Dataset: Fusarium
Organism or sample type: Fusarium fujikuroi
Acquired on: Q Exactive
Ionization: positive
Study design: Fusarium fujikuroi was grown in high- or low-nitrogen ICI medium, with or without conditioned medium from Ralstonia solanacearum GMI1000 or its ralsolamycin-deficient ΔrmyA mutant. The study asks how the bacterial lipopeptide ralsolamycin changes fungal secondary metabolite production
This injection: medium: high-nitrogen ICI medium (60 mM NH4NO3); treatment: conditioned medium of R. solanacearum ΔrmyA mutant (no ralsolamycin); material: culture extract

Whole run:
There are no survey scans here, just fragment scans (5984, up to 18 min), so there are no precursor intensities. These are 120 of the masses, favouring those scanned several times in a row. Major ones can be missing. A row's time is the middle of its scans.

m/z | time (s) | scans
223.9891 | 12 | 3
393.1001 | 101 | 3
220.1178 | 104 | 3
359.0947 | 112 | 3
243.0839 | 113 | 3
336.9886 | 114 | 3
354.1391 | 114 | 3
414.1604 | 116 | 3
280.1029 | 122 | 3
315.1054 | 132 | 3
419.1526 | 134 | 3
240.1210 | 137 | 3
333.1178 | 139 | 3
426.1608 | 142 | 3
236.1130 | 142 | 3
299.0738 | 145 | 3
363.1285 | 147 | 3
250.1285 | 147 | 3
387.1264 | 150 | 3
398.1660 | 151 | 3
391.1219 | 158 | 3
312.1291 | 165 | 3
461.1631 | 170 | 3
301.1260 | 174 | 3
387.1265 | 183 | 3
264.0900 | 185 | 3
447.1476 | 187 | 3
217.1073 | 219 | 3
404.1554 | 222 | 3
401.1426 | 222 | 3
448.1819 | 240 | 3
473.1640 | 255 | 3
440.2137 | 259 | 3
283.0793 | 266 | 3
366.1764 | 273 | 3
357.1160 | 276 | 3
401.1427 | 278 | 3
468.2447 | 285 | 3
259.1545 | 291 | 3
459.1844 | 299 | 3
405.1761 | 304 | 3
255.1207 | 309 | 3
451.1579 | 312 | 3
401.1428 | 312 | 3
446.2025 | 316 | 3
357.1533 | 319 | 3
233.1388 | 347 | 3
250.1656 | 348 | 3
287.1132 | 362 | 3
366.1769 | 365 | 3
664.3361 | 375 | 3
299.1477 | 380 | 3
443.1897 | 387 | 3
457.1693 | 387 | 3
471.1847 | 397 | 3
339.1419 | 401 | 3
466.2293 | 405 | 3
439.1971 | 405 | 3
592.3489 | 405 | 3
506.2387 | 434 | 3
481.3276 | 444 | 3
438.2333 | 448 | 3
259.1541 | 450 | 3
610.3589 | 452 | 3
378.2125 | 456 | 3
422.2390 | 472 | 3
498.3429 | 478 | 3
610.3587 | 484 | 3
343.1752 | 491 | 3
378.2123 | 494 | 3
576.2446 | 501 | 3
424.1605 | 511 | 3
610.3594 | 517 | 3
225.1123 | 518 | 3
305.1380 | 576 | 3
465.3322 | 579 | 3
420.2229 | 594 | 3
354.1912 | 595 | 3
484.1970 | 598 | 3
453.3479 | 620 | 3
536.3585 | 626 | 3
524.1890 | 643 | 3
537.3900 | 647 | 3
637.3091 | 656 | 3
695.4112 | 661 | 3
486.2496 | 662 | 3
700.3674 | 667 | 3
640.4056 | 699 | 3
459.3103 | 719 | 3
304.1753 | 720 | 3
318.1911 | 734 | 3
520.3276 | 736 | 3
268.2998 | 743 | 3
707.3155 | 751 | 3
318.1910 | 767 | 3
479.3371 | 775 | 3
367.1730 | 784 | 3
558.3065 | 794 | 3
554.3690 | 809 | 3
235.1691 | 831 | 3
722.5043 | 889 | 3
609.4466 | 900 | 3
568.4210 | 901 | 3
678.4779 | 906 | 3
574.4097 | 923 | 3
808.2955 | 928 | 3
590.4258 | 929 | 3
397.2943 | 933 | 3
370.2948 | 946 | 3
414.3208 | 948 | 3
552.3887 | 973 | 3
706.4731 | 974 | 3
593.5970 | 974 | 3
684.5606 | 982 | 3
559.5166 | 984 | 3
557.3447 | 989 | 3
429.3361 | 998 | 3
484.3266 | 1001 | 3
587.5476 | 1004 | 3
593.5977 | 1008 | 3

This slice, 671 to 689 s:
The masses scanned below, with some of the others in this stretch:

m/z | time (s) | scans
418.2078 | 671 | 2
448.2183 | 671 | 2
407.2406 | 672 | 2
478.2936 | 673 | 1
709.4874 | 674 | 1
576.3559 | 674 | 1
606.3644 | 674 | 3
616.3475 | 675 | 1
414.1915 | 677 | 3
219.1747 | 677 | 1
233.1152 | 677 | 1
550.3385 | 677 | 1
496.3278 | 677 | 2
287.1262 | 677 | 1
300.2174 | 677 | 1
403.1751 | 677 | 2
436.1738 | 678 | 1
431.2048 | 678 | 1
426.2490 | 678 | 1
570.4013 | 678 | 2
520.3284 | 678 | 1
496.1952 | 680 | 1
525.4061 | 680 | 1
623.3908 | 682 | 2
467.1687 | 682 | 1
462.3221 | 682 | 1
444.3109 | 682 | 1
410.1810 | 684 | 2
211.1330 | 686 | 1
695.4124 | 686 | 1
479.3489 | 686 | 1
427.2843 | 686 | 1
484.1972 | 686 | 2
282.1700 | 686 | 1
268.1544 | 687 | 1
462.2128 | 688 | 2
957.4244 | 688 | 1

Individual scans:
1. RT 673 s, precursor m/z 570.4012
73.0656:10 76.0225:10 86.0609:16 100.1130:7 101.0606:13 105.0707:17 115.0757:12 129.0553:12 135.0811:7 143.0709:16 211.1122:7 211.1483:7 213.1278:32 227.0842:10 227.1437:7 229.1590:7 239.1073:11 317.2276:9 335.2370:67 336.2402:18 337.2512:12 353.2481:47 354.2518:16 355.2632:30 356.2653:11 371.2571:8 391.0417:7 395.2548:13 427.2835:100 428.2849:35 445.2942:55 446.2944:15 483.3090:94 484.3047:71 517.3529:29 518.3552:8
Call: Low-mass fragments fit 105.0707 C8H9+, 101.0606 C5H9O2+, 100.1130 C6H14N+, 86.0609 C4H8NO+, 73.0656 C4H9O+.

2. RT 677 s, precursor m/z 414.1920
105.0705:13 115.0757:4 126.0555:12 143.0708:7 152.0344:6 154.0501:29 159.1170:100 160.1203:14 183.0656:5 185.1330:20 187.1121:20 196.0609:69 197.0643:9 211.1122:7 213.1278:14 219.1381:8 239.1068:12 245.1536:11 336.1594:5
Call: C23H28NO6+; most likely C23H27NO6 as [M+H]+. No structure assigned. (p = 0.86).
Fragment ions:
  m/z 105.0705 C8H9+
  m/z 115.0757 C6H11O2+
  m/z 126.0555 C6H8NO2+
  m/z 152.0344 C7H6NO3+
  m/z 154.0501 C7H8NO3+
  m/z 159.1170 C12H15+
  m/z 183.0656 C9H11O4+
  m/z 185.1330 C14H17+
  m/z 187.1121 C13H15O+
  m/z 196.0609 C9H10NO4+
  m/z 211.1122 C15H15O+
  m/z 213.1278 C15H17O+
  m/z 219.1381 C14H19O2+
  m/z 239.1068 C16H15O2+
  m/z 245.1536 C16H21O2+
  m/z 336.1594 C21H22NO3+ loss of C2H6O3

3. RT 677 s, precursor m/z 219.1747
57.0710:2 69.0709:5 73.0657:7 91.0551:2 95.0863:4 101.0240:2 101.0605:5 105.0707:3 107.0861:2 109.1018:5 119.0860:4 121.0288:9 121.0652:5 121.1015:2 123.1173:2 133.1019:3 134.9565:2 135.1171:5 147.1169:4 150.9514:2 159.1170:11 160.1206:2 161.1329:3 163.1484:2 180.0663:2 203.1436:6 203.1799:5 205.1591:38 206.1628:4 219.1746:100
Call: The ion is C15H23O+. (p = 1.00).
Fragment ions:
  m/z 57.0710 C4H9+
  m/z 69.0709 C5H9+
  m/z 73.0657 C4H9O+
  m/z 91.0551 C7H7+
  m/z 95.0863 C7H11+
  m/z 105.0707 C8H9+
  m/z 107.0861 C8H11+
  m/z 109.1018 C8H13+
  m/z 119.0860 C9H11+
  m/z 121.0652 C8H9O+ loss of C7H14
  m/z 121.1015 C9H13+ loss of C6H10O
  m/z 123.1173 C9H15+ loss of C6H8O
  m/z 133.1019 C10H13+ loss of C5H10O
  m/z 135.1171 C10H15+ loss of C5H8O
  m/z 147.1169 C11H15+ loss of C4H8O
  m/z 159.1170 C12H15+ loss of C3H8O
  m/z 161.1329 C12H17+ loss of C3H6O
  m/z 163.1484 C12H19+ loss of C3H4O
  m/z 203.1436 C14H19O+ loss of CH4
  m/z 205.1591 C14H21O+ loss of CH2
  m/z 219.1746 C15H23O+ (precursor)
Chance of each structure for C15H24O2 [M+H-H2O]+:
  2,6-di-tert-butyl-4-methoxyphenol, COc1cc(C(C)(C)C)c(O)c(C(C)(C)C)c1: 12%
  3,5-Di-tert-butyl-4-hydroxybenzyl alcohol, CC(C)(C)c1cc(CO)cc(C(C)(C)C)c1O: 10%
  something else: 78%

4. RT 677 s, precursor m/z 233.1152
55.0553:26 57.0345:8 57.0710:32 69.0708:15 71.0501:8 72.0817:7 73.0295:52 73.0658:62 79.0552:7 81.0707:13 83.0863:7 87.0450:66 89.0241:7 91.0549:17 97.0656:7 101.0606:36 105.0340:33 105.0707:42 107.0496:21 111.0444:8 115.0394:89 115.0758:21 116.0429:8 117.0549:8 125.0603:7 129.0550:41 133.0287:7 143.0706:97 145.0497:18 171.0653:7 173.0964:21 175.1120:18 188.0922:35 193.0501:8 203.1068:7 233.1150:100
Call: Best ion formula, uncertain: C12H18NaO3+. Another ion of the same compound would help confirm this. (p = 0.77).
Fragment ions:
  m/z 55.0553 C4H7+
  m/z 57.0345 C3H5O+
  m/z 57.0710 C4H9+
  m/z 69.0708 C5H9+
  m/z 71.0501 C4H7O+
  m/z 73.0295 C3H5O2+
  m/z 73.0658 C4H9O+
  m/z 79.0552 C6H7+
  m/z 81.0707 C6H9+
  m/z 83.0863 C6H11+
  m/z 87.0450 C4H7O2+
  m/z 89.0241 C3H5O3+
  m/z 91.0549 C7H7+
  m/z 97.0656 C6H9O+
  m/z 101.0606 C5H9O2+
  m/z 105.0340 C7H5O+
  m/z 105.0707 C8H9+
  m/z 107.0496 C7H7O+
  m/z 111.0444 C6H7O2+
  m/z 115.0394 C5H7O3+
  m/z 115.0758 C6H11O2+
  m/z 117.0549 C5H9O3+
  m/z 125.0603 C7H9O2+
  m/z 129.0550 C6H9O3+
  m/z 173.0964 C12H13O+
  m/z 175.1120 C12H15O+
  m/z 233.1150 C12H18NaO3+ (precursor)

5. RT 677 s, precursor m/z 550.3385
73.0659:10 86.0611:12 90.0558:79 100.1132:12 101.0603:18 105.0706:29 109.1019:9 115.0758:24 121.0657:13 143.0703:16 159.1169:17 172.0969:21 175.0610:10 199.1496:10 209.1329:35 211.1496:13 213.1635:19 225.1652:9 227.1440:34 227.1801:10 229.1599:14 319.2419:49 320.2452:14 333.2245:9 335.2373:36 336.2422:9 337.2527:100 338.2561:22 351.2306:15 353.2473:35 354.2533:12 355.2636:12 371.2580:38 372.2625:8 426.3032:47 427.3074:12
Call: Low-mass fragments fit 159.1169 C12H15+, 121.0657 C8H9O+, 109.1019 C8H13+, 105.0706 C8H9+, 100.1132 C6H14N+, 90.0558 C3H8NO2+, 86.0611 C4H8NO+, 73.0659 C4H9O+.

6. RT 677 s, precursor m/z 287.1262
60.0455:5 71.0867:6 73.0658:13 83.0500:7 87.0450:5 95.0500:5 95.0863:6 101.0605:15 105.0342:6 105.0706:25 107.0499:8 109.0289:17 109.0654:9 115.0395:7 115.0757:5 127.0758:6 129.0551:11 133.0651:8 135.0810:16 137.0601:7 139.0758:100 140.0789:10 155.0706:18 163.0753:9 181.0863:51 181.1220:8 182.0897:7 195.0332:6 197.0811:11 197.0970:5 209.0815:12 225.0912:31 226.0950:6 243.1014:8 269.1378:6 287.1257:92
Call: Precursor loses C6H6 to 209.0815. Formula candidates: C17H19O4+, score 0.53. Assuming C17H19O4+: fragment formulas: 243.1014 C15H15O3+, 225.0912 C15H13O2+, 209.0815 C11H13O4+, 197.0970 C14H13O+, 197.0811 C10H13O4+, 181.0863 C10H13O3+, 163.0753 C10H11O2+, 155.0706 C8H11O3+, 139.0758 C8H11O2+, 137.0601 C8H9O2+, 135.0810 C9H11O+, 133.0651 C9H9O+, 129.0551 C6H9O3+, 127.0758 C7H11O2+, 115.0757 C6H11O2+, 115.0395 C5H7O3+, 109.0654 C7H9O+, 109.0289 C6H5O2+, 107.0499 C7H7O+, 105.0706 C8H9+, 105.0342 C7H5O+, 101.0605 C5H9O2+, 95.0863 C7H11+, 95.0500 C6H7O+, 87.0450 C4H7O2+, 83.0500 C5H7O+, 73.0658 C4H9O+, 71.0867 C5H11+.

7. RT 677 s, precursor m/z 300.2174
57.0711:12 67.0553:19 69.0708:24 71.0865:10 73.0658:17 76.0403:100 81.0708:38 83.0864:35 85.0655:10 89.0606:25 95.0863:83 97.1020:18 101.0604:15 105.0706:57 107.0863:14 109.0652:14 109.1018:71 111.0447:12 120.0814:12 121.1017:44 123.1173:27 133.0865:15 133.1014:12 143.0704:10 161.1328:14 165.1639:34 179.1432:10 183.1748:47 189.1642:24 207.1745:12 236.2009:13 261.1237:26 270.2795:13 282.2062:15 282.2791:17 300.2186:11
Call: Tentatively the lipid FA 14:1;O amide of glycine (C16H29NO4, [M+H]+). (p = 0.71).
Fragment ions:
  m/z 57.0711 C4H9+
  m/z 67.0553 C5H7+
  m/z 69.0708 C5H9+
  m/z 71.0865 C5H11+
  m/z 73.0658 C4H9O+
  m/z 76.0403 C2H6NO2+
  m/z 81.0708 C6H9+
  m/z 83.0864 C6H11+
  m/z 85.0655 C5H9O+
  m/z 95.0863 C7H11+
  m/z 97.1020 C7H13+
  m/z 101.0604 C5H9O2+
  m/z 105.0706 C8H9+
  m/z 107.0863 C8H11+
  m/z 109.0652 C7H9O+
  m/z 109.1018 C8H13+
  m/z 111.0447 C6H7O2+
  m/z 120.0814 C8H10N+
  m/z 121.1017 C9H13+
  m/z 123.1173 C9H15+
  m/z 133.1014 C10H13+
  m/z 161.1328 C12H17+
  m/z 165.1639 C12H21+
  m/z 179.1432 C12H19O+
  m/z 183.1748 C12H23O+
  m/z 189.1642 C14H21+
  m/z 207.1745 C14H23O+ loss of C2H7NO3
  m/z 236.2009 C15H26NO+ loss of CH2O2 + H2O
  m/z 282.2062 C16H28NO3+ loss of H2O
  m/z 300.2186 C16H30NO4+ (precursor)

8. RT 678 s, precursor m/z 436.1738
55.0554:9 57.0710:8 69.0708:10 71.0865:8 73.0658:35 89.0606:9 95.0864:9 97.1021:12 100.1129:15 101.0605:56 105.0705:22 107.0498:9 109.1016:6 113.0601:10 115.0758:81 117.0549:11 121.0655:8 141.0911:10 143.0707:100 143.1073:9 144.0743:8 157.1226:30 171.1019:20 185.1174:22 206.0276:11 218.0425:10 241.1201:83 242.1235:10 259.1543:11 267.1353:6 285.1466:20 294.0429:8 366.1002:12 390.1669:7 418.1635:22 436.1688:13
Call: Precursor loses H2O to 418.1635. Low-mass fragments fit 117.0549 C5H9O3+, 109.1016 C8H13+, 105.0705 C8H9+, 101.0605 C5H9O2+, 100.1129 C6H14N+, 97.1021 C7H13+, 95.0864 C7H11+, 89.0606 C4H9O2+, 73.0658 C4H9O+, 71.0865 C5H11+, 69.0708 C5H9+, 57.0710 C4H9+, 55.0554 C4H7+. Formula candidates: C17H30N3O8S+, score 0.45; C18H31NO9P+, score 0.42; C20H26N3O8+, score 0.12.

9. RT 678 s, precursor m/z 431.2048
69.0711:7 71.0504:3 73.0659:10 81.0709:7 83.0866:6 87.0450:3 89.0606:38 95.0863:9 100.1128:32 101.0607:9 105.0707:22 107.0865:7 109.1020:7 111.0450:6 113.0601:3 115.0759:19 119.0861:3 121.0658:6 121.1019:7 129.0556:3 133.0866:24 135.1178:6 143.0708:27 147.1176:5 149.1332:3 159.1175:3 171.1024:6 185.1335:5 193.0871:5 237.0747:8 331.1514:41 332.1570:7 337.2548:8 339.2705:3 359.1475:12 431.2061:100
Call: Low-mass fragments fit 159.1175 C12H15+, 149.1332 C11H17+, 147.1176 C11H15+, 135.1178 C10H15+, 129.0556 C6H9O3+, 121.1019 C9H13+, 121.0658 C8H9O+, 119.0861 C9H11+, 111.0450 C6H7O2+, 109.1020 C8H13+, 107.0865 C8H11+, 105.0707 C8H9+, 101.0607 C5H9O2+, 100.1128 C6H14N+, 95.0863 C7H11+, 89.0606 C4H9O2+, 87.0450 C4H7O2+, 83.0866 C6H11+, 81.0709 C6H9+, 73.0659 C4H9O+, 71.0504 C4H7O+, 69.0711 C5H9+. Commonly read as 89.0606 (polyethylene glycol unit), though other structures fit.

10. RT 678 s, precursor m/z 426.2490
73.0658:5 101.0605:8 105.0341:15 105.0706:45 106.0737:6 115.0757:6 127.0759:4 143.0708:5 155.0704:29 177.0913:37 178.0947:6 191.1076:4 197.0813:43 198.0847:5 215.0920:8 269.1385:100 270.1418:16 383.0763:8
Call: Low-mass fragments fit 105.0706 C8H9+, 101.0605 C5H9O2+, 73.0658 C4H9O+.

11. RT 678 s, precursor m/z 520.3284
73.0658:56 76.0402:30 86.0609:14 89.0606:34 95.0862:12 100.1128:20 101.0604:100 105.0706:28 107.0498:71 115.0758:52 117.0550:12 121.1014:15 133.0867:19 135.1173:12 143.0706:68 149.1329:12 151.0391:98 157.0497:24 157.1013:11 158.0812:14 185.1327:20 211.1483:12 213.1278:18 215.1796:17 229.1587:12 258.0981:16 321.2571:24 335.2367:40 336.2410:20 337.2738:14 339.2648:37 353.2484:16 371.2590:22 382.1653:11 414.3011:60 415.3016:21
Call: C29H46NO7+; most likely C29H45NO7 as [M+H]+. No structure assigned. A better scan would help confirm this. (p = 0.74).
Fragment ions:
  m/z 73.0658 C4H9O+
  m/z 76.0402 C2H6NO2+
  m/z 86.0609 C4H8NO+
  m/z 95.0862 C7H11+
  m/z 100.1128 C6H14N+
  m/z 101.0604 C5H9O2+
  m/z 105.0706 C8H9+
  m/z 107.0498 C7H7O+
  m/z 115.0758 C6H11O2+
  m/z 117.0550 C5H9O3+
  m/z 121.1014 C9H13+
  m/z 135.1173 C10H15+
  m/z 149.1329 C11H17+
  m/z 151.0391 C8H7O3+
  m/z 157.0497 C7H9O4+
  m/z 157.1013 C12H13+
  m/z 158.0812 C7H12NO3+
  m/z 185.1327 C14H17+
  m/z 211.1483 C16H19+
  m/z 213.1278 C15H17O+
  m/z 215.1796 C16H23+
  m/z 229.1587 C16H21O+
  m/z 258.0981 C11H16NO6+
  m/z 321.2571 C24H33+
  m/z 337.2738 C21H37O3+
  m/z 353.2484 C24H33O2+
  m/z 371.2590 C24H35O3+
  m/z 414.3011 C26H40NO3+

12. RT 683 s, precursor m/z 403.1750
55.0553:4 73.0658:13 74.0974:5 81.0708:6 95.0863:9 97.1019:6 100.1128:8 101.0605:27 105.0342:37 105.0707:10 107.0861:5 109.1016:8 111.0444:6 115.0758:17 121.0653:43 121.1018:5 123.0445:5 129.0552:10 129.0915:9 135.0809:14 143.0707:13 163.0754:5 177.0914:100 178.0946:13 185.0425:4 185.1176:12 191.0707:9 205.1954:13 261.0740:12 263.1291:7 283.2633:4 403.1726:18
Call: C22H27O7+; most likely C22H26O7 as [M+H]+. No structure assigned. (p = 0.82).
Fragment ions:
  m/z 55.0553 C4H7+
  m/z 73.0658 C4H9O+
  m/z 81.0708 C6H9+
  m/z 95.0863 C7H11+
  m/z 97.1019 C7H13+
  m/z 101.0605 C5H9O2+
  m/z 105.0342 C7H5O+
  m/z 105.0707 C8H9+
  m/z 107.0861 C8H11+
  m/z 109.1016 C8H13+
  m/z 111.0444 C6H7O2+
  m/z 115.0758 C6H11O2+
  m/z 121.0653 C8H9O+
  m/z 121.1018 C9H13+
  m/z 123.0445 C7H7O2+
  m/z 129.0552 C6H9O3+
  m/z 129.0915 C7H13O2+
  m/z 135.0809 C9H11O+
  m/z 163.0754 C10H11O2+
  m/z 177.0914 C11H13O2+
  m/z 185.1176 C10H17O3+
  m/z 191.0707 C11H11O3+
  m/z 263.1291 C15H19O4+
  m/z 403.1726 C22H27O7+ (precursor)

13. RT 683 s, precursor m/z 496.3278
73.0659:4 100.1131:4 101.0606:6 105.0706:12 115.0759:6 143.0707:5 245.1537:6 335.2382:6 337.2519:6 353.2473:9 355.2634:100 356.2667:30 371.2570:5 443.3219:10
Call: C27H46NO7+; most likely C27H42O7 as [M+NH4]+. No structure assigned. A better scan would help confirm this. (p = 0.72).
Fragment ions:
  m/z 73.0659 C4H9O+
  m/z 101.0606 C5H9O2+
  m/z 105.0706 C8H9+
  m/z 115.0759 C6H11O2+
  m/z 245.1537 C16H21O2+
  m/z 335.2382 C24H31O+
  m/z 337.2519 C24H33O+
  m/z 353.2473 C24H33O2+
  m/z 355.2634 C24H35O2+
Chance of each structure for C27H42O7 [M+NH4]+:
  CC(=O)C(=O)OC1CCC2(C)C(C1)CC(O)C1C2CC(O)C2(C)C(C(C)CCC(=O)O)CCC12: 29%
  something else: 71%

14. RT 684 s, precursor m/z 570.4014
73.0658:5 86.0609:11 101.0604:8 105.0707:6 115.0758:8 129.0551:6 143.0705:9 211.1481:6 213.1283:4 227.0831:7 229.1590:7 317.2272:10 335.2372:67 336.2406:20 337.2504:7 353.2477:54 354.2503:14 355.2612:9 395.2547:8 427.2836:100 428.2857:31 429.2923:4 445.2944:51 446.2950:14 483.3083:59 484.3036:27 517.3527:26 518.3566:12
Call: Low-mass fragments fit 105.0707 C8H9+, 101.0604 C5H9O2+, 86.0609 C4H8NO+.

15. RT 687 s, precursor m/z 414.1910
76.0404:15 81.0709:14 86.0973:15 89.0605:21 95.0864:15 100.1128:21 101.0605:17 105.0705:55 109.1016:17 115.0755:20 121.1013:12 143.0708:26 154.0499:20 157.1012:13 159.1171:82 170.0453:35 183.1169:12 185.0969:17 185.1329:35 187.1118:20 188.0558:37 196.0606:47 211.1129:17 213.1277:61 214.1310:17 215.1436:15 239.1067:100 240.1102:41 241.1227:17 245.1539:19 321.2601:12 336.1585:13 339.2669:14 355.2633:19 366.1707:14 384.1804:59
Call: Best ion formula, uncertain: C23H28NO6+. (p = 0.57).
Fragment ions:
  m/z 76.0404 C2H6NO2+
  m/z 81.0709 C6H9+
  m/z 86.0973 C5H12N+
  m/z 95.0864 C7H11+
  m/z 100.1128 C6H14N+
  m/z 101.0605 C5H9O2+
  m/z 105.0705 C8H9+
  m/z 109.1016 C8H13+
  m/z 115.0755 C6H11O2+
  m/z 121.1013 C9H13+
  m/z 154.0499 C7H8NO3+
  m/z 157.1012 C12H13+
  m/z 159.1171 C12H15+
  m/z 170.0453 C7H8NO4+
  m/z 183.1169 C14H15+
  m/z 185.0969 C13H13O+
  m/z 185.1329 C14H17+
  m/z 187.1118 C13H15O+
  m/z 188.0558 C7H10NO5+
  m/z 196.0606 C9H10NO4+
  m/z 211.1129 C15H15O+
  m/z 213.1277 C15H17O+
  m/z 215.1436 C15H19O+
  m/z 239.1067 C16H15O2+
  m/z 241.1227 C16H17O2+
  m/z 245.1539 C16H21O2+
  m/z 336.1585 C18H24O6+•
  m/z 366.1707 C22H24NO4+ loss of CH4O2
  m/z 384.1804 C22H26NO5+ loss of CH2O

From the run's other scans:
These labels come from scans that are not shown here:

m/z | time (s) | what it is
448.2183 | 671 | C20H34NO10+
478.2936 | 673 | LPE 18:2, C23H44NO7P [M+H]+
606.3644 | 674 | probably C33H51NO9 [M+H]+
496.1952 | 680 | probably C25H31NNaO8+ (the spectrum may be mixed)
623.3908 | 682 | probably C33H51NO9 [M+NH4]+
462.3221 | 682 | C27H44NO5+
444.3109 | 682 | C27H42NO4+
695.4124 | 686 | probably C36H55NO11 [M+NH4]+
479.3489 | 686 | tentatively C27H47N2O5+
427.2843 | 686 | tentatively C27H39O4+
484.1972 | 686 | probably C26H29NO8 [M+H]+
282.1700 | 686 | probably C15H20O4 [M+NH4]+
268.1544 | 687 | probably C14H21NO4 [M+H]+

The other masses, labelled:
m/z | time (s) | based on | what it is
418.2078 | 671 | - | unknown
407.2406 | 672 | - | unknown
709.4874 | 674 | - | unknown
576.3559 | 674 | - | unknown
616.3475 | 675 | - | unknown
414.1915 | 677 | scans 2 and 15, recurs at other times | probably C23H27NO6 [M+H]+ (perhaps background, or a peak's tail)
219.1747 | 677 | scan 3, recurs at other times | C15H23O+ (perhaps background, or a peak's tail)
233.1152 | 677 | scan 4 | tentatively C12H18NaO3+
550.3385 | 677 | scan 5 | unknown
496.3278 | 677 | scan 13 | probably C27H42O7 [M+NH4]+
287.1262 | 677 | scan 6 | unknown
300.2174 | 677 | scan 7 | tentatively FA 14:1;O amide of glycine, C16H29NO4 [M+H]+
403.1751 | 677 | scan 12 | probably C22H26O7 [M+H]+
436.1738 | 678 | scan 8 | unknown
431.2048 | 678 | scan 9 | unknown
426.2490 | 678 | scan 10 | unknown
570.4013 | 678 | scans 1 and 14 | unknown
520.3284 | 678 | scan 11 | probably C29H45NO7 [M+H]+
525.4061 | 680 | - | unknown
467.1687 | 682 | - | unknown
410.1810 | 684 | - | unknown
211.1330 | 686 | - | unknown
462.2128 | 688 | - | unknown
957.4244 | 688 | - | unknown